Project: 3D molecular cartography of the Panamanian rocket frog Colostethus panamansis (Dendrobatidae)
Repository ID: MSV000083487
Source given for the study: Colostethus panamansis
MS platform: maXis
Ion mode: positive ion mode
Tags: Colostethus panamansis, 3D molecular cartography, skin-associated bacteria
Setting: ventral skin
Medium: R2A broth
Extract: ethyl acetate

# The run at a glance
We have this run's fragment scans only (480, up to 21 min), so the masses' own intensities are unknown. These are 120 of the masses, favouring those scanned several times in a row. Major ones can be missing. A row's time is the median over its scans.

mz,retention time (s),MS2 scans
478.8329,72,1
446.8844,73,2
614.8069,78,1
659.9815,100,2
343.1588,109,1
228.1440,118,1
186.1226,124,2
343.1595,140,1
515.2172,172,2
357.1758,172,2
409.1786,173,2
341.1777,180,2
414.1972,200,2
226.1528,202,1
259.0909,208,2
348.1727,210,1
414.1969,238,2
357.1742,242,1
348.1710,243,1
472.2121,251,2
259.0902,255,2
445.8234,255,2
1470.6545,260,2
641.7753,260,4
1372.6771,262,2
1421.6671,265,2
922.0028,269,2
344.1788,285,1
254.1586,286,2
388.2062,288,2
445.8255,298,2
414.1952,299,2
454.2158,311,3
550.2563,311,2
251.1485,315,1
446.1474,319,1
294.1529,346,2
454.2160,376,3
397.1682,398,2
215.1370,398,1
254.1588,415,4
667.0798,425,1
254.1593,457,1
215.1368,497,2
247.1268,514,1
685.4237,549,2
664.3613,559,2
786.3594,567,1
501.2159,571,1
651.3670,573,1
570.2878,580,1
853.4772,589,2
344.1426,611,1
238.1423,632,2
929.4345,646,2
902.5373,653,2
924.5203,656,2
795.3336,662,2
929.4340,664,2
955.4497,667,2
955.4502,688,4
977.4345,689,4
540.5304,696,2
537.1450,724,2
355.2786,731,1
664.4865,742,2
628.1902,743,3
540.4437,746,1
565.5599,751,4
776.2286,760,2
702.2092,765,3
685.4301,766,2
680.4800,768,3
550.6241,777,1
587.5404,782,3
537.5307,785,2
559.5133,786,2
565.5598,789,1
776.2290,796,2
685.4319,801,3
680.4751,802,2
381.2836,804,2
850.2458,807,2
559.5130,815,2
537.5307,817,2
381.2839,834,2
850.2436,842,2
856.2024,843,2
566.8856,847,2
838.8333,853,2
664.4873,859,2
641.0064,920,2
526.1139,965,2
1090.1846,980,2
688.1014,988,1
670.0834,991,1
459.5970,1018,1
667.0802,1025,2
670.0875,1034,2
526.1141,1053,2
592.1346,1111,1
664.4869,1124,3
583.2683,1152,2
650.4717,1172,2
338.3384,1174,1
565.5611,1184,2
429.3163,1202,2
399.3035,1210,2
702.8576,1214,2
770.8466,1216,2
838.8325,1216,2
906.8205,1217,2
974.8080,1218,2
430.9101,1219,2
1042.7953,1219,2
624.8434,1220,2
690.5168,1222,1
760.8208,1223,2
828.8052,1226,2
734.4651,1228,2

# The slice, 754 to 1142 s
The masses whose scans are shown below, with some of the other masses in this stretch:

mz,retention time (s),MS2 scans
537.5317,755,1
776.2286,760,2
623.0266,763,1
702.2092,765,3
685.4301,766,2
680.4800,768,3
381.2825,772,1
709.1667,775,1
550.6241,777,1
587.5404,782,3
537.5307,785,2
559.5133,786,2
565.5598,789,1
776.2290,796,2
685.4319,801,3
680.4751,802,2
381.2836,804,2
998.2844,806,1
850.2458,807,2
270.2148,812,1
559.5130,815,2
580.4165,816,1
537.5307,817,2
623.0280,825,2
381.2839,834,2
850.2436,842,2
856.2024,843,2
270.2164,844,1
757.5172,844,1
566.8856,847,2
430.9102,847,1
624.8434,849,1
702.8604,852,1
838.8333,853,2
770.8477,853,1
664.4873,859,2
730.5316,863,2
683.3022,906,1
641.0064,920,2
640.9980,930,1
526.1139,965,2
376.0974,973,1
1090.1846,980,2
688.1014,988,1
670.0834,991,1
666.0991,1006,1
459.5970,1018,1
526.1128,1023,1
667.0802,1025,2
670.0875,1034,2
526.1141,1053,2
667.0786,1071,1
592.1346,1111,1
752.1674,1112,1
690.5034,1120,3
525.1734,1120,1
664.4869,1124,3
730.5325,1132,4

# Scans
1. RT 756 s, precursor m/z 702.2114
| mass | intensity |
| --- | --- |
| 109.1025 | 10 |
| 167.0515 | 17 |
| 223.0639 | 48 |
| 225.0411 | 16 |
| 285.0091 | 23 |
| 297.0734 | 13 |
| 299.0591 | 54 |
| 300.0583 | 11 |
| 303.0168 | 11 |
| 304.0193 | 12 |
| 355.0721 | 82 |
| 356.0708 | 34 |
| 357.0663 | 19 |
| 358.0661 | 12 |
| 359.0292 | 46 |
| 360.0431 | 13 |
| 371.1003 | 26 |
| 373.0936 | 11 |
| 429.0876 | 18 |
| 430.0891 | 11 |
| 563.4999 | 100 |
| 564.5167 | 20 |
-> Reads as siloxane background ion. A better scan would help confirm this. Confidence 0.90.

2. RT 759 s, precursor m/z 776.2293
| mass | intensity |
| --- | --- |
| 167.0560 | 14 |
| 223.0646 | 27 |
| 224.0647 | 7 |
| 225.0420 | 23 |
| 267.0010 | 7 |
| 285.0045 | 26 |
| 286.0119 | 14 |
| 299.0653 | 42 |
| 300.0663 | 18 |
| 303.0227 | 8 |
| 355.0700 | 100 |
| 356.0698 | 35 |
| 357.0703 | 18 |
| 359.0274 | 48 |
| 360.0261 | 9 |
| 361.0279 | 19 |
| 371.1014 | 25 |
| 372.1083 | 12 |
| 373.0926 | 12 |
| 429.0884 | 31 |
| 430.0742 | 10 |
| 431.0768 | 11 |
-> Reads as siloxane background ion. Confidence 0.95.

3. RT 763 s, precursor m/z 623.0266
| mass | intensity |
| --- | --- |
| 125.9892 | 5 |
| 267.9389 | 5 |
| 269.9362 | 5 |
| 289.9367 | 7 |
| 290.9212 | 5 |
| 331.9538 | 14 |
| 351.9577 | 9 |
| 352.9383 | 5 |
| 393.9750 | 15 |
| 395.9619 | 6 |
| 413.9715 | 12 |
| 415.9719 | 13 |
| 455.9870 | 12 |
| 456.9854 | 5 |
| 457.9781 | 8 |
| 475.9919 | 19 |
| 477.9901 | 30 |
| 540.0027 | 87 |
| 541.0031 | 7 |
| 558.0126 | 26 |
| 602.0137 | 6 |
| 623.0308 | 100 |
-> Reads as inorganic or metal-containing ion. Confidence 0.80.

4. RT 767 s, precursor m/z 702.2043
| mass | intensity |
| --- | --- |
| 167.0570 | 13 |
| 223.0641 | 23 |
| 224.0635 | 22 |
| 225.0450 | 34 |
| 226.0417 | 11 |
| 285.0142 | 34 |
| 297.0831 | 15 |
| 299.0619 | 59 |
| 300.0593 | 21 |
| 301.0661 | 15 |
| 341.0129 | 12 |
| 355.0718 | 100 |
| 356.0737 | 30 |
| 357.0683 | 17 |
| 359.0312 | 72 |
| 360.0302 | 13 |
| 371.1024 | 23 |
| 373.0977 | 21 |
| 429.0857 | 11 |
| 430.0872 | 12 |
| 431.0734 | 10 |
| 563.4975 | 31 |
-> Reads as siloxane background ion. Confidence 0.95.

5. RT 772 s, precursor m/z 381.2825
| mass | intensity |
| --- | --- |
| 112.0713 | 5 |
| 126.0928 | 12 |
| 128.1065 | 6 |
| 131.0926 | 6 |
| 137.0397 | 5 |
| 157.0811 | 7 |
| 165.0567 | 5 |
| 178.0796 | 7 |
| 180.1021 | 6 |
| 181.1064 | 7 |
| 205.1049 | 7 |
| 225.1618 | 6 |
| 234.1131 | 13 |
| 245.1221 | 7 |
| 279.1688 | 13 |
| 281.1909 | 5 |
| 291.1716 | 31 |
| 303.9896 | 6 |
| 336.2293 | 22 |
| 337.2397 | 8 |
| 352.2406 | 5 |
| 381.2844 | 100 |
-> Tentative composition C20H37N4O3+. A better scan would help confirm this. Confidence 0.71.
Fragment ions: 126.0928: C7H12NO+; 128.1065: C7H14NO+; 131.0926: C4H11N4O+; 180.1021: C10H14NO2+; 181.1064: C8H13N4O+; 279.1688: C15H23N2O3+; 336.2293: C18H30N3O3+ (loss of C2H7N); 381.2844: C20H37N4O3+ (precursor)

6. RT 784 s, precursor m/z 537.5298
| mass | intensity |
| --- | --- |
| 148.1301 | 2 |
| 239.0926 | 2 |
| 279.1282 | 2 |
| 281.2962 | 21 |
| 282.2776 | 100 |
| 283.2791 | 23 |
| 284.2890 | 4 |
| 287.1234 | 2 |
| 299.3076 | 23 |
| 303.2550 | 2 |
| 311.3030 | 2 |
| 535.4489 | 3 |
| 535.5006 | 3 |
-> [M+H]+ of C34H68N2O2; a weak lead is N-[2-(hexadecanoylamino)ethyl]hexadecanamide, CCCCCCCCCCCCCCCC(=O)NCCNC(=O)CCCCCCCCCCCCCCC or something close to it. Confidence 0.65. Likely class: Fatty Acyls.
Fragment ions: 281.2962: C18H37N2+; 282.2776: C18H36NO+; 299.3076: C18H39N2O+

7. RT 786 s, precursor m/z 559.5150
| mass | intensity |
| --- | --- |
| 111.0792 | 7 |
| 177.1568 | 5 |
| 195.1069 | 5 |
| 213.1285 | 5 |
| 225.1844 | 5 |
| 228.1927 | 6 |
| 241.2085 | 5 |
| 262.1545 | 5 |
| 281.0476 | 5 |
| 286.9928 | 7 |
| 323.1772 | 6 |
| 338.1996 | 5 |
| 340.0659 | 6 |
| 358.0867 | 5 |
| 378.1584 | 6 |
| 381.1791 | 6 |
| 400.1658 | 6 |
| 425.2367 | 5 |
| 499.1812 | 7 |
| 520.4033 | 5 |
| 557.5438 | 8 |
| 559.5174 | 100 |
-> Appears at about the same time as scan 6, and together they fit one molecule, C34H68N2O2, as [M+H]+ there and [M+Na]+ here. That would make the ion C34H68N2NaO2+.

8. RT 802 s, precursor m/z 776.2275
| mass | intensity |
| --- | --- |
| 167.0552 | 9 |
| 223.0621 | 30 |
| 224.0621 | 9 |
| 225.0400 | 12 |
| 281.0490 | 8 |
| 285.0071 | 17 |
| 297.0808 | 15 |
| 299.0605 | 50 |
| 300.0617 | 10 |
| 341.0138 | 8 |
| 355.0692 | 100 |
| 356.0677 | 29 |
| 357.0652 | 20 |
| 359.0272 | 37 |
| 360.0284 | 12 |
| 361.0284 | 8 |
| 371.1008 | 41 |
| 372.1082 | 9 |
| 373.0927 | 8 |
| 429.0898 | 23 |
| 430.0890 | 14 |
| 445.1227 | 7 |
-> Reads as siloxane background ion. Confidence 0.95.

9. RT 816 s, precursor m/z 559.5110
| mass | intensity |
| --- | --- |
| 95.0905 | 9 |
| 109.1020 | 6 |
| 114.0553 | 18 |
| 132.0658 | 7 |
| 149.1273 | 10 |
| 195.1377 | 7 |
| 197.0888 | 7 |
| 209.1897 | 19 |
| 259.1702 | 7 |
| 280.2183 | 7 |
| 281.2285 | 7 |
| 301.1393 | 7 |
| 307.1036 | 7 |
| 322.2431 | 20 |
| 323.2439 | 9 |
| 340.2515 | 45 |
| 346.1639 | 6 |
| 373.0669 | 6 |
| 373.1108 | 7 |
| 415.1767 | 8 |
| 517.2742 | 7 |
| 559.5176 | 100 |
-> Tentative composition C34H68N2NaO2+. This ion alone may not settle the call.

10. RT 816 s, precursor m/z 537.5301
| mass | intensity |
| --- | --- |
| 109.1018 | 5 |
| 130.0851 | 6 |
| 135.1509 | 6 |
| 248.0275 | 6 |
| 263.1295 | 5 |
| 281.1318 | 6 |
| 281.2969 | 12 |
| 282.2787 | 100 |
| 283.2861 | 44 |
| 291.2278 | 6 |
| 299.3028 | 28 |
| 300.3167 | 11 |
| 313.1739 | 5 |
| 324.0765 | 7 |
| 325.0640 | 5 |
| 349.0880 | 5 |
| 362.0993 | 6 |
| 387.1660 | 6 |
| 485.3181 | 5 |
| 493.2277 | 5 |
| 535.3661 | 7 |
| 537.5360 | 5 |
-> [M+H]+ of C34H68N2O2; a weak lead is N-[2-(hexadecanoylamino)ethyl]hexadecanamide, CCCCCCCCCCCCCCCC(=O)NCCNC(=O)CCCCCCCCCCCCCCC or something close to it. A better scan would help confirm this. Confidence 0.65.
Fragment ions: 109.1018: C8H13+; 130.0851: C6H12NO2+; 281.2969: C18H37N2+; 282.2787: C18H36NO+; 299.3028: C18H39N2O+; 537.5360: C34H69N2O2+ (precursor)

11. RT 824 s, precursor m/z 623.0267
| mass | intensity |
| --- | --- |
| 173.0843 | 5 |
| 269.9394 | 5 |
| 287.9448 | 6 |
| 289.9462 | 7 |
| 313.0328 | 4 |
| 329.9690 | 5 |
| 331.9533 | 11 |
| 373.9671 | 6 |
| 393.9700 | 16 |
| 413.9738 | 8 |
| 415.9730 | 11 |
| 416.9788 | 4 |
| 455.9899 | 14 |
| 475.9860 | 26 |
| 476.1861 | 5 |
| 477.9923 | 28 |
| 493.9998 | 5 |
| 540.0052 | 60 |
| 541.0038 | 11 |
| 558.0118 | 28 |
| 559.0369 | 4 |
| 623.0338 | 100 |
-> Reads as inorganic or metal-containing ion. Confidence 0.80.

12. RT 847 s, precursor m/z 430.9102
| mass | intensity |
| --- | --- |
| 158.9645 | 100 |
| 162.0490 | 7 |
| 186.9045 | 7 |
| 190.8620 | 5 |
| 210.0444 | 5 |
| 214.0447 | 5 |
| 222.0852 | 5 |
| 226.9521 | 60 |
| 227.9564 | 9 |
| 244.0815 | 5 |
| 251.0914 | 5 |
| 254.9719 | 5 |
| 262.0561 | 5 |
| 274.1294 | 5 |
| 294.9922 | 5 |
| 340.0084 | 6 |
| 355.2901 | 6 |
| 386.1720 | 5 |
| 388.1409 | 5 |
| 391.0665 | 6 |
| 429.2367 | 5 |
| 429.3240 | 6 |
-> Reads as salt cluster ion. Confidence 0.80.

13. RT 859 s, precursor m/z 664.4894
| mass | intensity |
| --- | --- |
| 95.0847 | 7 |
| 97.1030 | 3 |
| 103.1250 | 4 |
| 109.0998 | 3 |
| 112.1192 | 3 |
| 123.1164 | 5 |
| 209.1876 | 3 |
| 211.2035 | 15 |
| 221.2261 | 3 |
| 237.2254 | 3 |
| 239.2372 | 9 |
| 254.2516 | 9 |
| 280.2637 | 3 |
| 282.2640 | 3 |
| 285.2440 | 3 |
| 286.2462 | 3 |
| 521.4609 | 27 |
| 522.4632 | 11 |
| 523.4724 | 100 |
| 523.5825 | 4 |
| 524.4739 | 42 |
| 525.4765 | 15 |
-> Fragments are those of a phosphatidylethanolamine. Mass fits PE 30:0, C35H70NO8P, as [M+H]+.
Fragment ions: 95.0847: C7H11+; 123.1164: C9H15+; 211.2035: C14H27O+; 239.2372: C16H31O+; 521.4609: C33H61O4+; 523.4724: C33H63O4+

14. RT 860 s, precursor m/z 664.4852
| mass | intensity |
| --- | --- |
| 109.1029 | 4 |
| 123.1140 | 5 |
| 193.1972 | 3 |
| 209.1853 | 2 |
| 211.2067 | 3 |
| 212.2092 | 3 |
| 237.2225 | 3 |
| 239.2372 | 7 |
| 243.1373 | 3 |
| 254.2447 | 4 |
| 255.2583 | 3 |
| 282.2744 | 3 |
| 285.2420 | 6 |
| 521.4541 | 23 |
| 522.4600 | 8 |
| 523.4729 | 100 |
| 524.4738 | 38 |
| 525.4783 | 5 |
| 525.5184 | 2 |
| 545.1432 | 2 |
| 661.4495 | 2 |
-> Composition C35H71NO8P+; not identified further. Confidence 0.97. Likely class: Glycerophospholipids.
Fragment ions: 239.2372: C16H31O+; 285.2420: C17H33O3+; 523.4729: C33H63O4+

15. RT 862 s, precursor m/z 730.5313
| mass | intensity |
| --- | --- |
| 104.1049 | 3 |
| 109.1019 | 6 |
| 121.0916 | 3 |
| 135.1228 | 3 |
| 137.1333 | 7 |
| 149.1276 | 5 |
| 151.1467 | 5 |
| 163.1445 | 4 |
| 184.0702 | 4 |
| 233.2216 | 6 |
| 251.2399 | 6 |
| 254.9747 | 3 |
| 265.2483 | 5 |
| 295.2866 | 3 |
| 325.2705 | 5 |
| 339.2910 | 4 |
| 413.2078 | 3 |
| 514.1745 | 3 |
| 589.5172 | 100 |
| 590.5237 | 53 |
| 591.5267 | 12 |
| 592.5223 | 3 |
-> Ion C40H77NO8P+, likely [M+H]+ of C40H76NO8P; structure open. Confidence 0.93. Likely class: Glycerophospholipids.
Fragment ions: 109.1019: C8H13+; 137.1333: C10H17+; 151.1467: C11H19+; 251.2399: C17H31O+; 325.2705: C20H37O3+; 589.5172: C38H69O4+; 590.5237: C34H73NO4P+

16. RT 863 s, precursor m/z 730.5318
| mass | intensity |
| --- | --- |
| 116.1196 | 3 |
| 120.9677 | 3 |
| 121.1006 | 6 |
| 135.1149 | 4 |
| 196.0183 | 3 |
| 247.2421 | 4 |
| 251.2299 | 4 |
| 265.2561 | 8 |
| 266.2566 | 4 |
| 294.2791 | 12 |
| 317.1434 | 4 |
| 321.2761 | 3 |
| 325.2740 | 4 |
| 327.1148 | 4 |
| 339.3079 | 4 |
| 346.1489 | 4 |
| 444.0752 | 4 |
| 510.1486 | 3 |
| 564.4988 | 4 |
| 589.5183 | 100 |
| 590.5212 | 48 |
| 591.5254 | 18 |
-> Ion C40H77NO8P+, likely [M+H]+ of C40H76NO8P; structure open. Confidence 0.93. Likely class: Glycerophospholipids.
Fragment ions: 121.1006: C9H13+; 294.2791: C19H36NO+; 339.3079: C25H39+; 589.5183: C38H69O4+

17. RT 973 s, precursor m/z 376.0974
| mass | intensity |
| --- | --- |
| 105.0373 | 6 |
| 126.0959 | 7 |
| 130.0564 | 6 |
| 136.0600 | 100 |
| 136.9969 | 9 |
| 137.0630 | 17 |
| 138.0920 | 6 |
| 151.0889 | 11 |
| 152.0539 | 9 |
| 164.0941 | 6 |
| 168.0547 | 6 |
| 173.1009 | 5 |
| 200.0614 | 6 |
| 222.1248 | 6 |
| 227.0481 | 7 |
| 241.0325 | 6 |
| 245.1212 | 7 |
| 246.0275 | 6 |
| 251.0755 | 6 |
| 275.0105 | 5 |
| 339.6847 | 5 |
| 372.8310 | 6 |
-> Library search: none. Ranked ion formulas (unconfirmed): C15H17F3N3O3S+, score 0.63; C17H18N3O5S+, score 0.16. The first would be C15H16F3N3O3S as [M+H]+. Assuming C15H17F3N3O3S+: fragment formulas: 275.0105 C10H6F3N2O2S+, 241.0325 C11H10FO3S+, 168.0547 C10H6N3+, 136.0600 C5H11FNS+, 105.0373 C4H9OS+.

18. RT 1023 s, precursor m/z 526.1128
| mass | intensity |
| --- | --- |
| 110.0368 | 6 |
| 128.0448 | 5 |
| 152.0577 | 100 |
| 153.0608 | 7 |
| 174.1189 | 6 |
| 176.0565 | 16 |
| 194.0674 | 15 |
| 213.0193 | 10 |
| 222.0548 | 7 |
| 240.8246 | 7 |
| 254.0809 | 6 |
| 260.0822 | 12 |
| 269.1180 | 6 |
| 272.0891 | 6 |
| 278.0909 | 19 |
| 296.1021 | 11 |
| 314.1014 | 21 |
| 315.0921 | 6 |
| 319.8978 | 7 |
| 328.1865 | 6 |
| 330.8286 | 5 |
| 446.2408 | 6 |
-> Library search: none. Ranked ion formulas (unconfirmed): C21H24N3O11S+, score 0.10.

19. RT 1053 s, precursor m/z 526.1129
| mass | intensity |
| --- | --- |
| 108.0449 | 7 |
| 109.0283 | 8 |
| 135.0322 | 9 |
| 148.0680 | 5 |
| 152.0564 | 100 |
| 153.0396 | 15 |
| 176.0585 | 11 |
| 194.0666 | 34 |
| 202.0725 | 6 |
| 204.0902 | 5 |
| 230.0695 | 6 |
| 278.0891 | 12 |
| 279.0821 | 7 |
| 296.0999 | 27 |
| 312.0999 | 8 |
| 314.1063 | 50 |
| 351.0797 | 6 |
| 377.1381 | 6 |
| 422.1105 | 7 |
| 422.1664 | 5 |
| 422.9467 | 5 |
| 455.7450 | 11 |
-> Ion C16H25N5O13P+, likely [M+H]+ of C16H24N5O13P; structure open. Confidence 0.78. Likely class: Purine nucleotides.
Fragment ions: 108.0449: C6H6NO+; 109.0283: C6H5O2+

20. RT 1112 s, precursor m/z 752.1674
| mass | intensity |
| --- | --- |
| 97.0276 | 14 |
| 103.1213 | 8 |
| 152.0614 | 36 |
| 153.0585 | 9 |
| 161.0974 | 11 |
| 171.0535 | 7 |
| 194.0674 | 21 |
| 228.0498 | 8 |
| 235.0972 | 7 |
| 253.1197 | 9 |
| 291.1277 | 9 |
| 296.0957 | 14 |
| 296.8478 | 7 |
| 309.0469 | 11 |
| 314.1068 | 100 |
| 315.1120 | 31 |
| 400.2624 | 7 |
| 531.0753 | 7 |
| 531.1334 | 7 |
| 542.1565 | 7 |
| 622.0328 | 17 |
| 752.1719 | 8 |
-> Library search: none. Ranked ion formulas (unconfirmed): C32H34NO20+, score 0.35. Fragments with one fitting formula: 103.1213 C5H15N2+.

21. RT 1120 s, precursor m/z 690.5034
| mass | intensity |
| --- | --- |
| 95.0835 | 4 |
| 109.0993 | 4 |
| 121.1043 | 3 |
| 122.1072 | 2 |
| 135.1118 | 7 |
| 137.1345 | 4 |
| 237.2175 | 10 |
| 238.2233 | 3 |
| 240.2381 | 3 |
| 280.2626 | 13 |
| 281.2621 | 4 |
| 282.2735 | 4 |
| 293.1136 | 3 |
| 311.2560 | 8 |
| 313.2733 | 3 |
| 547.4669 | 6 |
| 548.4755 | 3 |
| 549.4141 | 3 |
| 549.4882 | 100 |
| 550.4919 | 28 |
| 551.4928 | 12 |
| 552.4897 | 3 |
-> [M+H]+ of PE 32:1, C37H72NO8P (rule-based lipid annotation).
Fragment ions: 109.0993: C8H13+; 280.2626: C18H34NO+; 311.2560: C19H35O3+; 549.4882: C35H65O4+

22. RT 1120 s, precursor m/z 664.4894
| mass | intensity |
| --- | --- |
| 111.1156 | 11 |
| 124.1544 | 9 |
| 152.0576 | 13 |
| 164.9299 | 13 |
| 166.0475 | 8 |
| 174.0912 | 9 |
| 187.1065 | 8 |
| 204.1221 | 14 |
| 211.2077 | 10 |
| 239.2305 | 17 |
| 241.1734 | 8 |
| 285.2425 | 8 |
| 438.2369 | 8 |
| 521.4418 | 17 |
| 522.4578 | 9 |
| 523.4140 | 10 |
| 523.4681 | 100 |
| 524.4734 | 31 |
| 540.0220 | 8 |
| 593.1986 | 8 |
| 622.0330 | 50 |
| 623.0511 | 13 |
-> PE 30:0, C35H70NO8P, [M+H]+; phosphatidylethanolamine by its class-specific fragments.
Fragment ions: 111.1156: C8H15+; 174.0912: C11H12NO+; 204.1221: C9H18NO4+; 211.2077: C14H27O+; 285.2425: C17H33O3+; 523.4140: C28H60O6P+; 523.4681: C33H63O4+

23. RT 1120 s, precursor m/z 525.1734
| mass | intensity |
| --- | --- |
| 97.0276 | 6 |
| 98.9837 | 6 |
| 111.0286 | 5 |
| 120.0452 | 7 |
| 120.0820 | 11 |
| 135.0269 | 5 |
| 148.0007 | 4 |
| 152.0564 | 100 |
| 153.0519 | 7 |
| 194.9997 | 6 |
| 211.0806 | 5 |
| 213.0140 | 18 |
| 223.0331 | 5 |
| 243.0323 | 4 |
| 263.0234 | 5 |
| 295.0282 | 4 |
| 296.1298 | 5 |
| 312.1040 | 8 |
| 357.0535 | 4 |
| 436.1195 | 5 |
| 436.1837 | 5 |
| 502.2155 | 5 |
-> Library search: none. Ranked ion formulas (unconfirmed): C23H29N2O12+, score 0.09.

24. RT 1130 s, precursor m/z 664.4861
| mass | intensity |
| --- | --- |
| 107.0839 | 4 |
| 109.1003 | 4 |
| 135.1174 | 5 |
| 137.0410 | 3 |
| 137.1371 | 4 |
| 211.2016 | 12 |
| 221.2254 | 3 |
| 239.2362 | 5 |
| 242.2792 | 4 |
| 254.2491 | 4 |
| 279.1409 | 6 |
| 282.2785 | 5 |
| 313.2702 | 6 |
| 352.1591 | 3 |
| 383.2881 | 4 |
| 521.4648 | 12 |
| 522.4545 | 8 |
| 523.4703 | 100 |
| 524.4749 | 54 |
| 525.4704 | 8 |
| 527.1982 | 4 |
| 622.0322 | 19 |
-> Tentative composition C35H71NO8P+. Confidence 0.74. Likely class: Glycerophospholipids.
Fragment ions: 135.1174: C10H15+; 239.2362: C16H31O+; 254.2491: C16H32NO+; 282.2785: C18H36NO+; 313.2702: C19H37O3+; 521.4648: C30H66O4P+; 522.4545: C32H60NO4+; 523.4703: C33H63O4+

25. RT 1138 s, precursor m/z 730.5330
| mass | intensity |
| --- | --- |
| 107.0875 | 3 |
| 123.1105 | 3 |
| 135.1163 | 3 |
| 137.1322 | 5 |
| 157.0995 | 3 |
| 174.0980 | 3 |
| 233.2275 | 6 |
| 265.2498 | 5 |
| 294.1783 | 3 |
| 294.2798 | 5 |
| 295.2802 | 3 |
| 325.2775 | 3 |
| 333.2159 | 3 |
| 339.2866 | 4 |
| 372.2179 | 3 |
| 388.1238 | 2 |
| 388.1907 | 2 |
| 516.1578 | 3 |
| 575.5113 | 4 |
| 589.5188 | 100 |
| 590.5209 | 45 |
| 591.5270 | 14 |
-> Composition C40H77NO8P+; not identified further. Confidence 0.99. Likely class: Glycerophospholipids.
Fragment ions: 137.1322: C10H17+; 233.2275: C17H29+; 265.2498: C18H33O+; 294.2798: C19H36NO+; 339.2866: C21H39O3+; 589.5188: C38H69O4+

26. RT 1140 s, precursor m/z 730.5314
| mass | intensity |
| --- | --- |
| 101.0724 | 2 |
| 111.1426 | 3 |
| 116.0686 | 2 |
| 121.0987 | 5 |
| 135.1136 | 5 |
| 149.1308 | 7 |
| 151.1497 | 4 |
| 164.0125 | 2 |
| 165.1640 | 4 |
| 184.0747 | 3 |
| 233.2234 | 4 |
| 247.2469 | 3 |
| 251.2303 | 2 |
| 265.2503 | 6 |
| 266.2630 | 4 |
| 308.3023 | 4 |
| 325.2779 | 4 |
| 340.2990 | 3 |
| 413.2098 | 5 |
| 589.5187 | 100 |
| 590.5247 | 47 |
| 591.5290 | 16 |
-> Ion C40H77NO8P+, likely [M+H]+ of C40H76NO8P; structure open. Confidence 0.92. Likely class: Glycerophospholipids.
Fragment ions: 149.1308: C11H17+; 151.1497: C11H19+; 165.1640: C12H21+; 265.2503: C18H33O+; 589.5187: C38H69O4+

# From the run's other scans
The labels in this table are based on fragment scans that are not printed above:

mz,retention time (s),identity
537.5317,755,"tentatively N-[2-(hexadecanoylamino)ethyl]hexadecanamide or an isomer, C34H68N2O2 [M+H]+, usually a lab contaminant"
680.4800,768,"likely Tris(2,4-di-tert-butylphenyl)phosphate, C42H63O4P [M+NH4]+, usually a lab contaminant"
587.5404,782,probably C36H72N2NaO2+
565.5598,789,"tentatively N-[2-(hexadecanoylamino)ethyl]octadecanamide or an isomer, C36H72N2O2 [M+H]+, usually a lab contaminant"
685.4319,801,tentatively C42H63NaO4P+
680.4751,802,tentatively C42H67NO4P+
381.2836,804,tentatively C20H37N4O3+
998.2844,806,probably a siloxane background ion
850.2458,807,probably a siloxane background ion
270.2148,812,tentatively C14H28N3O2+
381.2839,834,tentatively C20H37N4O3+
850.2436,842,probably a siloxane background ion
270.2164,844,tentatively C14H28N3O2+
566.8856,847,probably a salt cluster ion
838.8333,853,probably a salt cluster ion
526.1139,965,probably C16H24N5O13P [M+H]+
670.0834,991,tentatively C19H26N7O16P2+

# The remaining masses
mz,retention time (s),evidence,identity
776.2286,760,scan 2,probably a siloxane background ion
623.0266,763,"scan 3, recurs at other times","probably an inorganic or metal-containing ion (perhaps background, or a peak's tail)"
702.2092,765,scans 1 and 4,probably a siloxane background ion
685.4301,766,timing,"probably [M+Na]+ of the molecule that gives 680.4800 (likely Tris(2,4-di-tert-butylphenyl)phosphate), usually a lab contaminant"
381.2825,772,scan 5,tentatively C20H37N4O3+
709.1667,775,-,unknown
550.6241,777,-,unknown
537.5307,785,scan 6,"tentatively N-[2-(hexadecanoylamino)ethyl]hexadecanamide or an isomer, C34H68N2O2 [M+H]+, usually a lab contaminant"
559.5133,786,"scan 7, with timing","probably [M+Na]+ of the molecule that gives 537.5307 (tentatively N-[2-(hexadecanoylamino)ethyl]hexadecanamide or an isomer), usually a lab contaminant"
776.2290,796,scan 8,probably a siloxane background ion
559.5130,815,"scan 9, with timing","probably [M+Na]+ of the molecule that gives 537.5307 (tentatively N-[2-(hexadecanoylamino)ethyl]hexadecanamide or an isomer), usually a lab contaminant"
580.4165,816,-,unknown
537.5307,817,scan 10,"tentatively N-[2-(hexadecanoylamino)ethyl]hexadecanamide or an isomer, C34H68N2O2 [M+H]+, usually a lab contaminant"
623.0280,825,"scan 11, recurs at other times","probably an inorganic or metal-containing ion (perhaps background, or a peak's tail)"
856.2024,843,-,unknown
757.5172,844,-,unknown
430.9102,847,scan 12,probably a salt cluster ion
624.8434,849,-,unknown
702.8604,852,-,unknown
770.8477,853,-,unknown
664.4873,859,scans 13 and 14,"PE 30:0, C35H70NO8P [M+H]+"
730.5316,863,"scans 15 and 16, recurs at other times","probably C40H76NO8P [M+H]+ (perhaps background, or a peak's tail)"
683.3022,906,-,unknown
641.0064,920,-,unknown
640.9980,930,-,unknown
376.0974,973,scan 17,unknown
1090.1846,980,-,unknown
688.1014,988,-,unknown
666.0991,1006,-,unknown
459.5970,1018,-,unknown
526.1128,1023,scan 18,unknown
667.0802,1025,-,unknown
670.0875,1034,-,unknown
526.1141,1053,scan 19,probably C16H24N5O13P [M+H]+
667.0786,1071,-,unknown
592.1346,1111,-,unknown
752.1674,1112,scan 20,unknown
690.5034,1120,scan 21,"PE 32:1, C37H72NO8P [M+H]+"
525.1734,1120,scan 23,unknown
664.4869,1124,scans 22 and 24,"PE 30:0, C35H70NO8P [M+H]+"
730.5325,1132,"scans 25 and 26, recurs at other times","probably C40H76NO8P [M+H]+ (perhaps background, or a peak's tail)"

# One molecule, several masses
- At 768 s, 2 masses probably come from one molecule, likely Tris(2,4-di-tert-butylphenyl)phosphate (C42H63O4P), usually a lab contaminant: 680.4800 [M+NH4]+ and 685.4301 [M+Na]+.
- At 785 s, 2 masses probably come from one molecule, tentatively N-[2-(hexadecanoylamino)ethyl]hexadecanamide or an isomer (C34H68N2O2), usually a lab contaminant: 537.5307 [M+H]+ and 559.5133 [M+Na]+.
- At 817 s, 2 masses probably come from one molecule, tentatively N-[2-(hexadecanoylamino)ethyl]hexadecanamide or an isomer (C34H68N2O2), usually a lab contaminant: 537.5307 [M+H]+ and 559.5130 [M+Na]+.